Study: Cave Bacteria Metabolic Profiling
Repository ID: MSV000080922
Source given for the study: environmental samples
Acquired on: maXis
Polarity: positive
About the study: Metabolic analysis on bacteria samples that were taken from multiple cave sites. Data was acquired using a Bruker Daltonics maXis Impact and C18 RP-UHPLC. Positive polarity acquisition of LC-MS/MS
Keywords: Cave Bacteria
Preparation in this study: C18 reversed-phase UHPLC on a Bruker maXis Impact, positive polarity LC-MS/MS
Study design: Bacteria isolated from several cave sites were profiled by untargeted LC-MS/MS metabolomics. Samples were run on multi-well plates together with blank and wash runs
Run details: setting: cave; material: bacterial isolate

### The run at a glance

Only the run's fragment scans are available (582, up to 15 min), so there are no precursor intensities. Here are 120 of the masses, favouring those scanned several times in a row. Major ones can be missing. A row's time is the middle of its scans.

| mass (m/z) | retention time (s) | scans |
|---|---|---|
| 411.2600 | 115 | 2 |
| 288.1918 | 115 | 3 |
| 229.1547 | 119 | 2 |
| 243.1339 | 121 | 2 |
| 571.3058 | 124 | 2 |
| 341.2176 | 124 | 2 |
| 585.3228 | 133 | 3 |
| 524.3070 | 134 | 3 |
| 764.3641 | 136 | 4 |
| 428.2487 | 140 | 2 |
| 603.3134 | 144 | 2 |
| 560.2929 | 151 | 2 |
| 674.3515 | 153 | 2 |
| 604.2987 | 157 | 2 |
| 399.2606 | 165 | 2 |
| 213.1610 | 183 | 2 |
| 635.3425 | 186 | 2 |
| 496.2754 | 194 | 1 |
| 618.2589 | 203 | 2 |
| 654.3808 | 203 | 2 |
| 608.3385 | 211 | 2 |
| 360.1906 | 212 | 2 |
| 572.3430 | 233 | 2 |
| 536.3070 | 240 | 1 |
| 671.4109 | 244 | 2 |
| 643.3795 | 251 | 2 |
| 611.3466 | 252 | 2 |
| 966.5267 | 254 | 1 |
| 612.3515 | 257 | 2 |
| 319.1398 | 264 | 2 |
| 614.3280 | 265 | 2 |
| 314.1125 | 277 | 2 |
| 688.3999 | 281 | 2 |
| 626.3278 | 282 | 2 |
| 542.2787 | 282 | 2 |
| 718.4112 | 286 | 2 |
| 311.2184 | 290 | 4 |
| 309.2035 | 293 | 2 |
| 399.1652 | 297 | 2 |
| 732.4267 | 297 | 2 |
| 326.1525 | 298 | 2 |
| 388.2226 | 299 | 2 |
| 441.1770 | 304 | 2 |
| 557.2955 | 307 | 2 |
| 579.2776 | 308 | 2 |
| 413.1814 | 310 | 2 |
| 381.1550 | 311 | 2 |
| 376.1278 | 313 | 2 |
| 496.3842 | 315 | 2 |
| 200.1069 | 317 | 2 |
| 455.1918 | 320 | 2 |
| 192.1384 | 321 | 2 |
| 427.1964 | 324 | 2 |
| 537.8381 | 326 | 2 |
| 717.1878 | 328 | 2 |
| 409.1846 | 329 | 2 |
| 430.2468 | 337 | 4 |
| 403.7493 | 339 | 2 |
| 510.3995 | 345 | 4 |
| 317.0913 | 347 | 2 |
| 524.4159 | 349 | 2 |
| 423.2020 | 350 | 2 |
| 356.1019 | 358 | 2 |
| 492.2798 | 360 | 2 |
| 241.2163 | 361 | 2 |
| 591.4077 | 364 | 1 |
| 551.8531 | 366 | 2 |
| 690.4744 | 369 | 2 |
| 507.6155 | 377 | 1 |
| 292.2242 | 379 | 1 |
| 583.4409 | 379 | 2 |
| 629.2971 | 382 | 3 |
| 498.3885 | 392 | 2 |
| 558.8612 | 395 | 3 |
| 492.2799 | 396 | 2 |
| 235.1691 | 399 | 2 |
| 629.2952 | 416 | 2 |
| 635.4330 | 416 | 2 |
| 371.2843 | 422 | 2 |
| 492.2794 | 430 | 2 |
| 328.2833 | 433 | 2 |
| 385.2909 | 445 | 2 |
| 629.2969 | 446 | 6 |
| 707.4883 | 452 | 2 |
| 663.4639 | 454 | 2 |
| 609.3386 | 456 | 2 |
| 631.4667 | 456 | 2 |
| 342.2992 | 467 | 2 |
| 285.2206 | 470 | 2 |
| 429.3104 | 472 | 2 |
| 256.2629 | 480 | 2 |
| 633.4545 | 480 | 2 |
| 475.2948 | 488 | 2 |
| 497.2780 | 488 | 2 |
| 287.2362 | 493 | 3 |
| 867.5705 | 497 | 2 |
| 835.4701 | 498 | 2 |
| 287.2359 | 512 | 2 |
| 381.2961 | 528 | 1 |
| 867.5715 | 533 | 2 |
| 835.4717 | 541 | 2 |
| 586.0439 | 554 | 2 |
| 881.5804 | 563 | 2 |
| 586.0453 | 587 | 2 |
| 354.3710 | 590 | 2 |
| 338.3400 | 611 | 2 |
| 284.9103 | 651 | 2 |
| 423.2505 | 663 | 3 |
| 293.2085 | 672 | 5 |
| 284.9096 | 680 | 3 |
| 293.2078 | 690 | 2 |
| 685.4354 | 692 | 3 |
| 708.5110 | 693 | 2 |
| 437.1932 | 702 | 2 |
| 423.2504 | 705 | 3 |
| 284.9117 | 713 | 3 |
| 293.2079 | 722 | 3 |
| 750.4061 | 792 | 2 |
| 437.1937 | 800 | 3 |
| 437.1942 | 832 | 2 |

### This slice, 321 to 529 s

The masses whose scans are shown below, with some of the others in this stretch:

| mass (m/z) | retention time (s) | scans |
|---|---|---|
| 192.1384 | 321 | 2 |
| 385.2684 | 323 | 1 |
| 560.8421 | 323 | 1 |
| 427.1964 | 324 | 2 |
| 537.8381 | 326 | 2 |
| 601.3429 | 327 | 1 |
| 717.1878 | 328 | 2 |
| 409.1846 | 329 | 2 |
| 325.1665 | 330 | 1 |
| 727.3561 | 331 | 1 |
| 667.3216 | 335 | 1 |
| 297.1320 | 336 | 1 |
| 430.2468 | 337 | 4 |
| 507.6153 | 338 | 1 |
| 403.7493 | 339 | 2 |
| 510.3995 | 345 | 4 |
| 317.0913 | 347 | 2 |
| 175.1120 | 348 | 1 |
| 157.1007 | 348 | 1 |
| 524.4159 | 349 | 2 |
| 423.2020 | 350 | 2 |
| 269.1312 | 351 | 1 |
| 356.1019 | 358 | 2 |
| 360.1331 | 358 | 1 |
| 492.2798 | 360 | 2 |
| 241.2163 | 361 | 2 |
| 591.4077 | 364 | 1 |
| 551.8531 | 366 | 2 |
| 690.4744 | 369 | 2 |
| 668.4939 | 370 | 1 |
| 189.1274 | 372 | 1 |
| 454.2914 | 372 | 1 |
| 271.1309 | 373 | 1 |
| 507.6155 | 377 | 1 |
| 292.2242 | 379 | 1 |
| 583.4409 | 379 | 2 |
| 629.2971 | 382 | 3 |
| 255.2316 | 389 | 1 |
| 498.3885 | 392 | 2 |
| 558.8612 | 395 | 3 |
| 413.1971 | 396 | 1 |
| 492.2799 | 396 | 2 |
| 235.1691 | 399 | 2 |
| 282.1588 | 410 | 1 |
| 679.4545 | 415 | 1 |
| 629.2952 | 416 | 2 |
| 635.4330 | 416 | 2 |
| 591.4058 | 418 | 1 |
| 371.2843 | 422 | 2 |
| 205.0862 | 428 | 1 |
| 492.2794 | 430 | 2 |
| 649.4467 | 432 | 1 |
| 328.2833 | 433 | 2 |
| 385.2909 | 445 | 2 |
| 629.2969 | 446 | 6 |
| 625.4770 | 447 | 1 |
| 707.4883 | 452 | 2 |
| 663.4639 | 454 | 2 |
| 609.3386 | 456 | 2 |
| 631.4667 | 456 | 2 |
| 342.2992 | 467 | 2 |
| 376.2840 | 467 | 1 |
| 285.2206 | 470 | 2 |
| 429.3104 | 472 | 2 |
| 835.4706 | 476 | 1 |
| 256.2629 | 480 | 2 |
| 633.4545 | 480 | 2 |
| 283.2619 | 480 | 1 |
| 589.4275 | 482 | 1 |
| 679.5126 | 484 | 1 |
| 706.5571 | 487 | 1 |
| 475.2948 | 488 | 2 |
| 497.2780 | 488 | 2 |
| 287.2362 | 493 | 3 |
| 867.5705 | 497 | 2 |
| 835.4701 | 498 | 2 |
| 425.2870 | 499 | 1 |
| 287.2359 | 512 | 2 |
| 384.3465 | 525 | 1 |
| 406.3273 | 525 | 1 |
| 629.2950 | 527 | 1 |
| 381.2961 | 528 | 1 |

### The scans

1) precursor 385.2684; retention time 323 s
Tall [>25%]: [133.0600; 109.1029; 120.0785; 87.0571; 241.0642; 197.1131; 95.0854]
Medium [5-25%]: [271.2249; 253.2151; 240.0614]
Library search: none. Ranked ion formulas (unconfirmed): C20H37N2O5+, score 0.18. By mass alone: 109.1029 C8H13+, 87.0571 C3H7N2O+.

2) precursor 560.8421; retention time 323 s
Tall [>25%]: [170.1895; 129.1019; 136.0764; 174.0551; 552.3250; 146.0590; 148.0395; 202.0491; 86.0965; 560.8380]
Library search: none. Formula: undetermined. By mass alone: 170.1895 C11H24N+, 86.0965 C5H12N+. Often a marker: 86.0965 (leucine or isoleucine immonium); isomers are possible.

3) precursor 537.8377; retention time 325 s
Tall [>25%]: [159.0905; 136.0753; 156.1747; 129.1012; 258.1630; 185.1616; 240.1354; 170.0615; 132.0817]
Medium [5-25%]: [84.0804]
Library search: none. Formula: undetermined. By mass alone: 156.1747 C10H22N+, 84.0804 C5H10N+. Often a marker: 84.0804 (lysine or pipecolate immonium); isomers are possible.

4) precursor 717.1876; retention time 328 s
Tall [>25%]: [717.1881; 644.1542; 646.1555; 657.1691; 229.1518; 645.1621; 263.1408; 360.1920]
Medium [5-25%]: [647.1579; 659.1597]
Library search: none. Formula: undetermined. Mass differences fit C2H4O2 to 657.1691.

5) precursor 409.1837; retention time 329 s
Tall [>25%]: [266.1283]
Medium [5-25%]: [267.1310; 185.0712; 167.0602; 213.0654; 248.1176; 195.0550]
[M+H]+ of C22H24N4O4; a weak lead is CC(C)C(NC(=O)c1cc2c(cn1)[nH]c1ccccc12)C(=O)N1CCCC1C(=O)O or something close to it. Estimated probability 0.63.
Peak assignments:
- 167.0602: C11H7N2+
- 185.0712: C11H9N2O+
- 195.0550: C12H7N2O+
- 213.0654: C12H9N2O2+
- 248.1176: C16H14N3+
- 266.1283: C16H16N3O+

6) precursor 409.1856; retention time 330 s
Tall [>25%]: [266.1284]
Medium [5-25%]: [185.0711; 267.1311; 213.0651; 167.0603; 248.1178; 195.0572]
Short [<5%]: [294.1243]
[M+H]+ of C22H24N4O4; a weak lead is CC(C)C(NC(=O)c1cc2c(cn1)[nH]c1ccccc12)C(=O)N1CCCC1C(=O)O or something close to it. Estimated probability 0.63.
Peak assignments:
- 167.0603: C11H7N2+
- 185.0711: C11H9N2O+
- 195.0572: C12H7N2O+
- 213.0651: C12H9N2O2+
- 248.1178: C16H14N3+
- 266.1284: C16H16N3O+
- 294.1243: C17H16N3O2+

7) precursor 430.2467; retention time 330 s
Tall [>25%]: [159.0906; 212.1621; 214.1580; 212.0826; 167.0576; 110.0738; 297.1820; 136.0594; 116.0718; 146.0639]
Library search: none. Formula: undetermined. By mass alone: 116.0718 C5H10NO2+.

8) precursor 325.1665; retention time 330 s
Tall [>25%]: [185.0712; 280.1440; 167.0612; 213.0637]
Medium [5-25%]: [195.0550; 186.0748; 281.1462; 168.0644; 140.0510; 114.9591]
C18H21N4O2+; most likely C18H20N4O2 as [M+H]+. No structure assigned. A better scan would help confirm this. Estimated probability 0.77.
Peak assignments:
- 140.0510: C10H6N+
- 167.0612: C11H7N2+
- 185.0712: C11H9N2O+
- 195.0550: C12H7N2O+
- 213.0637: C12H9N2O2+
- 280.1440: C17H18N3O+ (loss of CH3NO)

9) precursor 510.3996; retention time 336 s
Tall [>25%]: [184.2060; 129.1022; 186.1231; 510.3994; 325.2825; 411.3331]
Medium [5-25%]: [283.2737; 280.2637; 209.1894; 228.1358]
Best ion formula, uncertain: C27H52N5O4+. Estimated probability 0.60.
Peak assignments:
- 129.1022: C6H13N2O+
- 184.2060: C12H26N+
- 186.1231: C8H16N3O2+
- 209.1894: C14H25O+
- 280.2637: C18H34NO+
- 283.2737: C17H35N2O+
- 325.2825: C19H37N2O2+
- 411.3331: C22H43N4O3+ (loss of C5H9NO)
- 510.3994: C27H52N5O4+ precursor
Candidates for C27H51N5O4 [M+H]+, with the chance of each:
- CCCCCCCCCCCC1CC(=O)NCC(=O)NC(CCCCN)C(=O)NC(C(C)C)C(=O)N1, p=0.18
- CCCCCCCCCC1CC(=O)NCC(=O)NC(CCCCN)C(=O)NC(CC(C)(C)C)C(=O)N1, p=0.04
- none of these, p=0.78

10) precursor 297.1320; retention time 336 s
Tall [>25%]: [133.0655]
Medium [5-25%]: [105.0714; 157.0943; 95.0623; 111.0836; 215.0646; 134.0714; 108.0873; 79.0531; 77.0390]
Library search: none. Formula: undetermined. By mass alone: 95.0623 C5H7N2+.

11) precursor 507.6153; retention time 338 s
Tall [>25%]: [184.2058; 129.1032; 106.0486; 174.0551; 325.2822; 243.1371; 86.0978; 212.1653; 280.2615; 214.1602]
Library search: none. Formula: undetermined. By mass alone: 106.0486 C3H8NO3+, 86.0978 C5H12N+. Often a marker: 86.0978 (leucine or isoleucine immonium); isomers are possible.

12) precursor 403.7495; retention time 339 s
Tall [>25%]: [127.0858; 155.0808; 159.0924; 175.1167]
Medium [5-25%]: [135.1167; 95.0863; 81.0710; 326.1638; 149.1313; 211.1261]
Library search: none. Formula: undetermined. By mass alone: 95.0863 C7H11+, 81.0710 C6H9+.

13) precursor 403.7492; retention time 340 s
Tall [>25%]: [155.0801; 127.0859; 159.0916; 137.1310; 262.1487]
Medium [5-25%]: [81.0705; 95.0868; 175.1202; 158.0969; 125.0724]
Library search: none. Formula: undetermined. By mass alone: 95.0868 C7H11+, 81.0705 C6H9+.

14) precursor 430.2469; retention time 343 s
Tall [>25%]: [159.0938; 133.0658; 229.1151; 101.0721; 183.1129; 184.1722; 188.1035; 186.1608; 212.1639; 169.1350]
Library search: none. Formula: undetermined. By mass alone: 101.0721 C4H9N2O+.

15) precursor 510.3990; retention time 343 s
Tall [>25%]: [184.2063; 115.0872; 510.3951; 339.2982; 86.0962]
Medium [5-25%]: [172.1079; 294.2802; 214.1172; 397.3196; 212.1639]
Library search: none. Formula: undetermined. By mass alone: 115.0872 C5H11N2O+, 86.0962 C5H12N+. Often a marker: 86.0962 (leucine or isoleucine immonium); isomers are possible.

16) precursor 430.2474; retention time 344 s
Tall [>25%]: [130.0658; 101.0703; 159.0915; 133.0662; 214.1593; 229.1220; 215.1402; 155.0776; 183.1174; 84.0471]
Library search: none. Formula: undetermined. By mass alone: 101.0703 C4H9N2O+.

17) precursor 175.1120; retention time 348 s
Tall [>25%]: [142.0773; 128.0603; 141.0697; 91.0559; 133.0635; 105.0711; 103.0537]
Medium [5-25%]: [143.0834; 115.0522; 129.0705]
The ion is C12H15O+. Estimated probability 1.00.
Peak assignments:
- 91.0559: C7H7+ (loss of C5H8O)
- 103.0537: C8H7+ (loss of C4H8O)
- 105.0711: C8H9+ (loss of C4H6O)
- 129.0705: C10H9+ (loss of C2H6O)
- 133.0635: C9H9O+ (loss of C3H6)
- 141.0697: C11H9+

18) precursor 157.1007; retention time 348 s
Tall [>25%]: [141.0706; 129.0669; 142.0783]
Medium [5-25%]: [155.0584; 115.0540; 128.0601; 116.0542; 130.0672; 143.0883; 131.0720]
Best ion formula, uncertain: C12H13+. Much of the strong signal is not assigned to this ion.

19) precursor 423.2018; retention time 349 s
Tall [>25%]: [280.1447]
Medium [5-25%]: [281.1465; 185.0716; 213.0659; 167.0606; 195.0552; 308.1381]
[M+H]+ of C23H26N4O4; a weak lead is CC(C)CC(NC(=O)c1cc2c(cn1)[nH]c1ccccc12)C(=O)N1CCCC1C(=O)O or something close to it. Estimated probability 0.67. Class: Carboxylic acids and derivatives.
Peak assignments:
- 167.0606: C11H7N2+
- 185.0716: C11H9N2O+
- 195.0552: C12H7N2O+
- 213.0659: C12H9N2O2+
- 280.1447: C17H18N3O+
- 308.1381: C18H18N3O2+

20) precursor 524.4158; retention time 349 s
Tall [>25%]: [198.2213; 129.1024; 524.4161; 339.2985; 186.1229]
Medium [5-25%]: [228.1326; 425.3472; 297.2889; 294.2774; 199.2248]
C28H54N5O4+; most likely C28H53N5O4 as [M+H]+. No structure assigned. Estimated probability 0.98. Class: Carboxylic acids and derivatives.
Peak assignments:
- 129.1024: C6H13N2O+
- 186.1229: C8H16N3O2+
- 198.2213: C13H28N+
- 228.1326: C10H18N3O3+
- 294.2774: C19H36NO+
- 297.2889: C18H37N2O+
- 339.2985: C20H39N2O2+
- 425.3472: C23H45N4O3+ (loss of C5H9NO)
- 524.4161: C28H54N5O4+ precursor

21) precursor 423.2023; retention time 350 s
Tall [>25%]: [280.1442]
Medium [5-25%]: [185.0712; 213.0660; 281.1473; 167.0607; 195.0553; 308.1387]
[M+H]+ of C23H26N4O4; a weak lead is CC(C)CC(NC(=O)c1cc2c(cn1)[nH]c1ccccc12)C(=O)N1CCCC1C(=O)O or something close to it. Estimated probability 0.67. Class: Carboxylic acids and derivatives.
Peak assignments:
- 167.0607: C11H7N2+
- 185.0712: C11H9N2O+
- 195.0553: C12H7N2O+
- 213.0660: C12H9N2O2+
- 280.1442: C17H18N3O+
- 308.1387: C18H18N3O2+

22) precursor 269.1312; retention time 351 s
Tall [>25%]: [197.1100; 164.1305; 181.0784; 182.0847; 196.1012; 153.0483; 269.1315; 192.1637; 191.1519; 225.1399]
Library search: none. Ranked ion formulas (unconfirmed): C13H21N2O2S+, score 0.15. Mass differences fit CO2 to 225.1399.

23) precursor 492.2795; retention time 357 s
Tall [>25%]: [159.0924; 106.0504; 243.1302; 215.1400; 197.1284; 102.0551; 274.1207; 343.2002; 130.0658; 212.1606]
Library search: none. Formula: undetermined. By mass alone: 102.0551 C4H8NO2+.

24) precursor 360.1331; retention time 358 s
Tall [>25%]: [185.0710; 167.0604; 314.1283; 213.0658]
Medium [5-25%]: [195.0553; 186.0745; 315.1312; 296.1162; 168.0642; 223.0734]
[M+H]+ of C21H17N3O3, probably O=C(NC(Cc1ccccc1)C(=O)O)c1nccc2c1[nH]c1ccccc12. Estimated probability 0.73. Class: Carboxylic acids and derivatives.
Peak assignments:
- 167.0604: C11H7N2+ from *c1nccc2c1[nH]c1ccccc12
- 185.0710: C11H9N2O+
- 195.0553: C12H7N2O+ from *C(=O)c1nccc2c1[nH]c1ccccc12
- 213.0658: C12H9N2O2+
- 296.1162: C20H14N3+ (loss of CH2O2 + H2O)
- 314.1283: C20H16N3O+ (loss of CH2O2)
Candidates for C21H17N3O3 [M+H]+, with the chance of each:
- O=C(NC(Cc1ccccc1)C(=O)O)c1nccc2c1[nH]c1ccccc12, p=0.73
- O=C(NC(Cc1ccccc1)C(=O)O)c1cc2c(cn1)[nH]c1ccccc12, p=0.06
- none of these, p=0.21

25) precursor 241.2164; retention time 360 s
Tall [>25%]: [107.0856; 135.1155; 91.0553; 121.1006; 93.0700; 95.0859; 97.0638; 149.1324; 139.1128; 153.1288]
C15H29O2+; most likely C15H28O2 as [M+H]+. No structure assigned. Estimated probability 0.80.
Peak assignments:
- 91.0553: C7H7+
- 93.0700: C7H9+
- 95.0859: C7H11+
- 97.0638: C6H9O+
- 107.0856: C8H11+
- 121.1006: C9H13+
- 139.1128: C9H15O+
- 153.1288: C10H17O+ (loss of C5H12O)

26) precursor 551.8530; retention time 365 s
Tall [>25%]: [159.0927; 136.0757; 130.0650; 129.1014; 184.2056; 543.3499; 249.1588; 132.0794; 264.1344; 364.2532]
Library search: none. Formula: undetermined.

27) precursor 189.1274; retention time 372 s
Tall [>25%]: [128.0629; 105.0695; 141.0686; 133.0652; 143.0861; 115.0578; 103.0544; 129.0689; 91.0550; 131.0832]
The ion is C13H17O+. Estimated probability 0.99.
Peak assignments:
- 91.0550: C7H7+ (loss of C6H10O)
- 103.0544: C8H7+ (loss of C5H10O)
- 105.0695: C8H9+ (loss of C5H8O)
- 133.0652: C9H9O+ (loss of C4H8)
- 141.0686: C11H9+
- 143.0861: C11H11+ (loss of C2H6O)

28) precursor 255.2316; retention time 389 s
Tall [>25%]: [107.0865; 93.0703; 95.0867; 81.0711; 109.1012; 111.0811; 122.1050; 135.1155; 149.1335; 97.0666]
The ion is C16H31O2+. Estimated probability 1.00.
Peak assignments:
- 81.0711: C6H9+
- 93.0703: C7H9+
- 95.0867: C7H11+
- 97.0666: C6H9O+
- 107.0865: C8H11+
- 109.1012: C8H13+
- 111.0811: C7H11O+
- 135.1155: C10H15+

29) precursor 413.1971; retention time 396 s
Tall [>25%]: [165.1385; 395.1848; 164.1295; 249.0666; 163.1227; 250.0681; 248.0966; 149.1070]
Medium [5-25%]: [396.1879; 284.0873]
C22H26FN4O3+ fits the precursor's mass; [M+H]+ of C22H25FN4O3. Structure not assigned.
Peak assignments:
- 164.1295: C7H18NO3+
- 284.0873: C20H11FN+
- 395.1848: C22H24FN4O2+ (loss of H2O)

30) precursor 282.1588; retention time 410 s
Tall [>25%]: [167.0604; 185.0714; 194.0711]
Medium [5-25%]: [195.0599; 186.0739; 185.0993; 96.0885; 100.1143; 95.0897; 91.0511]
C17H20N3O+; most likely C17H19N3O as [M+H]+. No structure assigned. A better scan would help confirm this. Estimated probability 0.76.
Peak assignments:
- 167.0604: C11H7N2+
- 185.0714: C11H9N2O+ (loss of C6H11N)
- 194.0711: C12H8N3+ (loss of C5H12O)
Candidates for C17H19N3O [M+H]+, with the chance of each:
- N-pentan-3-yl-9H-pyrido[3,4-b]indole-3-carboxamide, CCC(CC)NC(=O)c1cc2c(cn1)[nH]c1ccccc12, p=0.15
- N-pentyl-9H-pyrido[3,4-b]indole-3-carboxamide, CCCCCNC(=O)c1cc2c(cn1)[nH]c1ccccc12, p=0.15
- N-(3-methylbutan-2-yl)-9H-pyrido[3,4-b]indole-3-carboxamide, CC(C)C(C)NC(=O)c1cc2c(cn1)[nH]c1ccccc12, p=0.09
- N-pentan-2-yl-9H-pyrido[3,4-b]indole-3-carboxamide, CCCC(C)NC(=O)c1cc2c(cn1)[nH]c1ccccc12, p=0.05
- none of these, p=0.56

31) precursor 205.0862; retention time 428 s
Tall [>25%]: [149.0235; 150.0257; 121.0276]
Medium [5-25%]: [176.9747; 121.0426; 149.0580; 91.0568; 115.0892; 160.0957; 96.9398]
The ion is C12H13O3+. Estimated probability 0.96.
Peak assignments:
- 121.0276: C7H5O2+ (loss of C5H8O)
- 149.0235: C8H5O3+ (loss of C4H8)
- 149.0580: C9H9O2+ (loss of C3H4O)

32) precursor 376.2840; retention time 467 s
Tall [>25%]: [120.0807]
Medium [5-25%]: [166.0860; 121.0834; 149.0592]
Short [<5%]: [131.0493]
Level 2: N-Tetradecanoylphenylalanine | C23H37NO3 | [M+H]+ | CCCCCCCCCCCCCC(=O)NC(Cc1ccccc1)C(=O)O The spectrum does not place double bonds or branches.
Peak assignments:
- 120.0807: C8H10N+
- 131.0493: C9H7O+
- 149.0592: C9H9O2+
- 166.0860: C9H12NO2+

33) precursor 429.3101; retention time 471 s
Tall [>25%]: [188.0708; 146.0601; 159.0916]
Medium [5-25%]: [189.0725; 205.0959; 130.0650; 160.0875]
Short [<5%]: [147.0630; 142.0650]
C26H41N2O3+; most likely C26H40N2O3 as [M+H]+. No structure assigned. Estimated probability 0.96. Class: Carboxylic acids and derivatives.
Peak assignments:
- 130.0650: C9H8N+
- 142.0650: C10H8N+
- 146.0601: C9H8NO+
- 159.0916: C10H11N2+
- 188.0708: C11H10NO2+
- 205.0959: C11H13N2O2+
Candidates for C26H40N2O3 [M+H]+, with the chance of each:
- 3-(1H-indol-3-yl)-2-(pentadecanoylamino)propanoic acid, CCCCCCCCCCCCCCC(=O)NC(Cc1c[nH]c2ccccc12)C(=O)O (in silico), p=0.12
- none of these, p=0.88

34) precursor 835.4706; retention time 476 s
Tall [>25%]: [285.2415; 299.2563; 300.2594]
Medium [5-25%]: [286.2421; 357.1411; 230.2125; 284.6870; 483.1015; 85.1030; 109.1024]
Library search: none. Formula: undetermined. By mass alone: 109.1024 C8H13+, 85.1030 C6H13+.

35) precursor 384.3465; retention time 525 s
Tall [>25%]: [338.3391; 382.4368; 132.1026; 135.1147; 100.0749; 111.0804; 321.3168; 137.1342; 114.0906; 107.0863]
The ion is C23H46NO3+. Estimated probability 0.97.
Peak assignments:
- 100.0749: C5H10NO+
- 107.0863: C8H11+
- 111.0804: C7H11O+
- 114.0906: C6H12NO+
- 132.1026: C6H14NO2+
- 137.1342: C10H17+
- 321.3168: C22H41O+ (loss of CH5NO2)
- 338.3391: C22H44NO+ (loss of CH2O2)

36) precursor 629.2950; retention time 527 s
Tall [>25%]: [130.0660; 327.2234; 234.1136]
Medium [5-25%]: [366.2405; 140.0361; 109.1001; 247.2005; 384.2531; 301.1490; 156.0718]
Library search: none. Formula: undetermined.

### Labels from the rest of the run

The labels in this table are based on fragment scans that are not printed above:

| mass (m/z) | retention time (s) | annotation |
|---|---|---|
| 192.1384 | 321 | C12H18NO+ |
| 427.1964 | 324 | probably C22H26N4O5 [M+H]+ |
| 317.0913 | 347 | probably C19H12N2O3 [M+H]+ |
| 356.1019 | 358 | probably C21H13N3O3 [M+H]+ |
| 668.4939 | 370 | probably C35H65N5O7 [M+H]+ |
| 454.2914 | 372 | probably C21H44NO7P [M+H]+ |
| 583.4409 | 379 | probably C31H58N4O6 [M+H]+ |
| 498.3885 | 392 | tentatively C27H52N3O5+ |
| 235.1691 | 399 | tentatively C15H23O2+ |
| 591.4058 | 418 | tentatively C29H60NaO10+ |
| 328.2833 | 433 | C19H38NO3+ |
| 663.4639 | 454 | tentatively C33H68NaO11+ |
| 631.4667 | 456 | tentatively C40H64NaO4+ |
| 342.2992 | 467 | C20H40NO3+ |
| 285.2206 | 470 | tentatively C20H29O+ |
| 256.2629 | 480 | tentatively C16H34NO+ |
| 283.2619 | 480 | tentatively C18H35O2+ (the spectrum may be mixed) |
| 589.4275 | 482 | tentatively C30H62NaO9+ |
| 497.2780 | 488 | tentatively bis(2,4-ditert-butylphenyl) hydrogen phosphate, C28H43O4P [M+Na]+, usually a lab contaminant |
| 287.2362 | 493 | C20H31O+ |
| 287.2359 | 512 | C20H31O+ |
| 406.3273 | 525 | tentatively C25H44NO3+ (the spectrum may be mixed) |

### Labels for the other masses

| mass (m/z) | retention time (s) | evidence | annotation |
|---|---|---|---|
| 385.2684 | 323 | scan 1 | unknown |
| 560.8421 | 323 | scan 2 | unknown |
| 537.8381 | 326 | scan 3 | unknown |
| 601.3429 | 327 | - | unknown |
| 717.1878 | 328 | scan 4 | unknown |
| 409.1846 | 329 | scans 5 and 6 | tentatively CC(C)C(NC(=O)c1cc2c(cn1)[nH]c1ccccc12)C(=O)N1CCCC1C(=O)O or an isomer, C22H24N4O4 [M+H]+ |
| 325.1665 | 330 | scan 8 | probably C18H20N4O2 [M+H]+ |
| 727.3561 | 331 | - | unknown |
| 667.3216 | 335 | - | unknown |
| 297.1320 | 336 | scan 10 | unknown |
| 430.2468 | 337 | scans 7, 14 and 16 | unknown |
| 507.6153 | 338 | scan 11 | unknown |
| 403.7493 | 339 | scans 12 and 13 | unknown |
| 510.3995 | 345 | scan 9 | tentatively C27H52N5O4+ |
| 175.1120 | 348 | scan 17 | C12H15O+ |
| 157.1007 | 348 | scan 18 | tentatively C12H13+ (the spectrum may be mixed) |
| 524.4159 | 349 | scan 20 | probably C28H53N5O4 [M+H]+ |
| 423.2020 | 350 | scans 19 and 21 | tentatively CC(C)CC(NC(=O)c1cc2c(cn1)[nH]c1ccccc12)C(=O)N1CCCC1C(=O)O or an isomer, C23H26N4O4 [M+H]+ |
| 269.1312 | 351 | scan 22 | unknown |
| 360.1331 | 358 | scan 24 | likely O=C(NC(Cc1ccccc1)C(=O)O)c1nccc2c1[nH]c1ccccc12, C21H17N3O3 [M+H]+ |
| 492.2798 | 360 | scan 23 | unknown |
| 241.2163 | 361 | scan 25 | probably C15H28O2 [M+H]+ |
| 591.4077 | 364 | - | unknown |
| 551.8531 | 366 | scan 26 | unknown |
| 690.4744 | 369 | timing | probably [M+Na]+ of the molecule that gives 668.4939 (C35H65N5O7) |
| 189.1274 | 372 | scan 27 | C13H17O+ |
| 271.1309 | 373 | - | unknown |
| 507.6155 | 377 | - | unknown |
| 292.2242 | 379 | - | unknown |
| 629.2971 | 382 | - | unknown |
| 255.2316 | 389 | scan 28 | C16H31O2+ |
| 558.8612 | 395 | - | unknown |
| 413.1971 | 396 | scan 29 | probably C22H25FN4O3 [M+H]+ |
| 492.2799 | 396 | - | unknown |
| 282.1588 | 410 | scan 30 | probably C17H19N3O [M+H]+ |
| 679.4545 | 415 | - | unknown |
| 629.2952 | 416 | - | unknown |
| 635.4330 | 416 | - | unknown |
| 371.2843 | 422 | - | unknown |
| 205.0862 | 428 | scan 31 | C12H13O3+ |
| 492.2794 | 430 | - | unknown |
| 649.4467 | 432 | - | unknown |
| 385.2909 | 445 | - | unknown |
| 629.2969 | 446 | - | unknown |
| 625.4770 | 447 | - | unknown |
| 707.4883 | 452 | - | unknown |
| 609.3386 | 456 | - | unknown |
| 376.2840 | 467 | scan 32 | putatively N-Tetradecanoylphenylalanine or an isomer, C23H37NO3 [M+H]+ |
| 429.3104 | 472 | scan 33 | probably C26H40N2O3 [M+H]+ |
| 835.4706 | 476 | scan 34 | unknown |
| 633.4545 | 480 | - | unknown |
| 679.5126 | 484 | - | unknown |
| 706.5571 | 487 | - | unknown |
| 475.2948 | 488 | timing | probably [M+H]+ of the molecule that gives 497.2780 (C28H43O4P), usually a lab contaminant |
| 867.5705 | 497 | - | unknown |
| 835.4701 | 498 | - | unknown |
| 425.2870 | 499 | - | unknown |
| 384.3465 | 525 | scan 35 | C23H46NO3+ |
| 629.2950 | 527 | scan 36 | unknown |
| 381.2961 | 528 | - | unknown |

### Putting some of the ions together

- At 370 s, 2 masses probably come from one molecule, C35H65N5O7: 668.4939 [M+H]+ and 690.4744 [M+Na]+.
- At 488 s, 2 masses probably come from one molecule, tentatively bis(2,4-ditert-butylphenyl) hydrogen phosphate (C28H43O4P), usually a lab contaminant: 497.2780 [M+Na]+ and 475.2948 [M+H]+.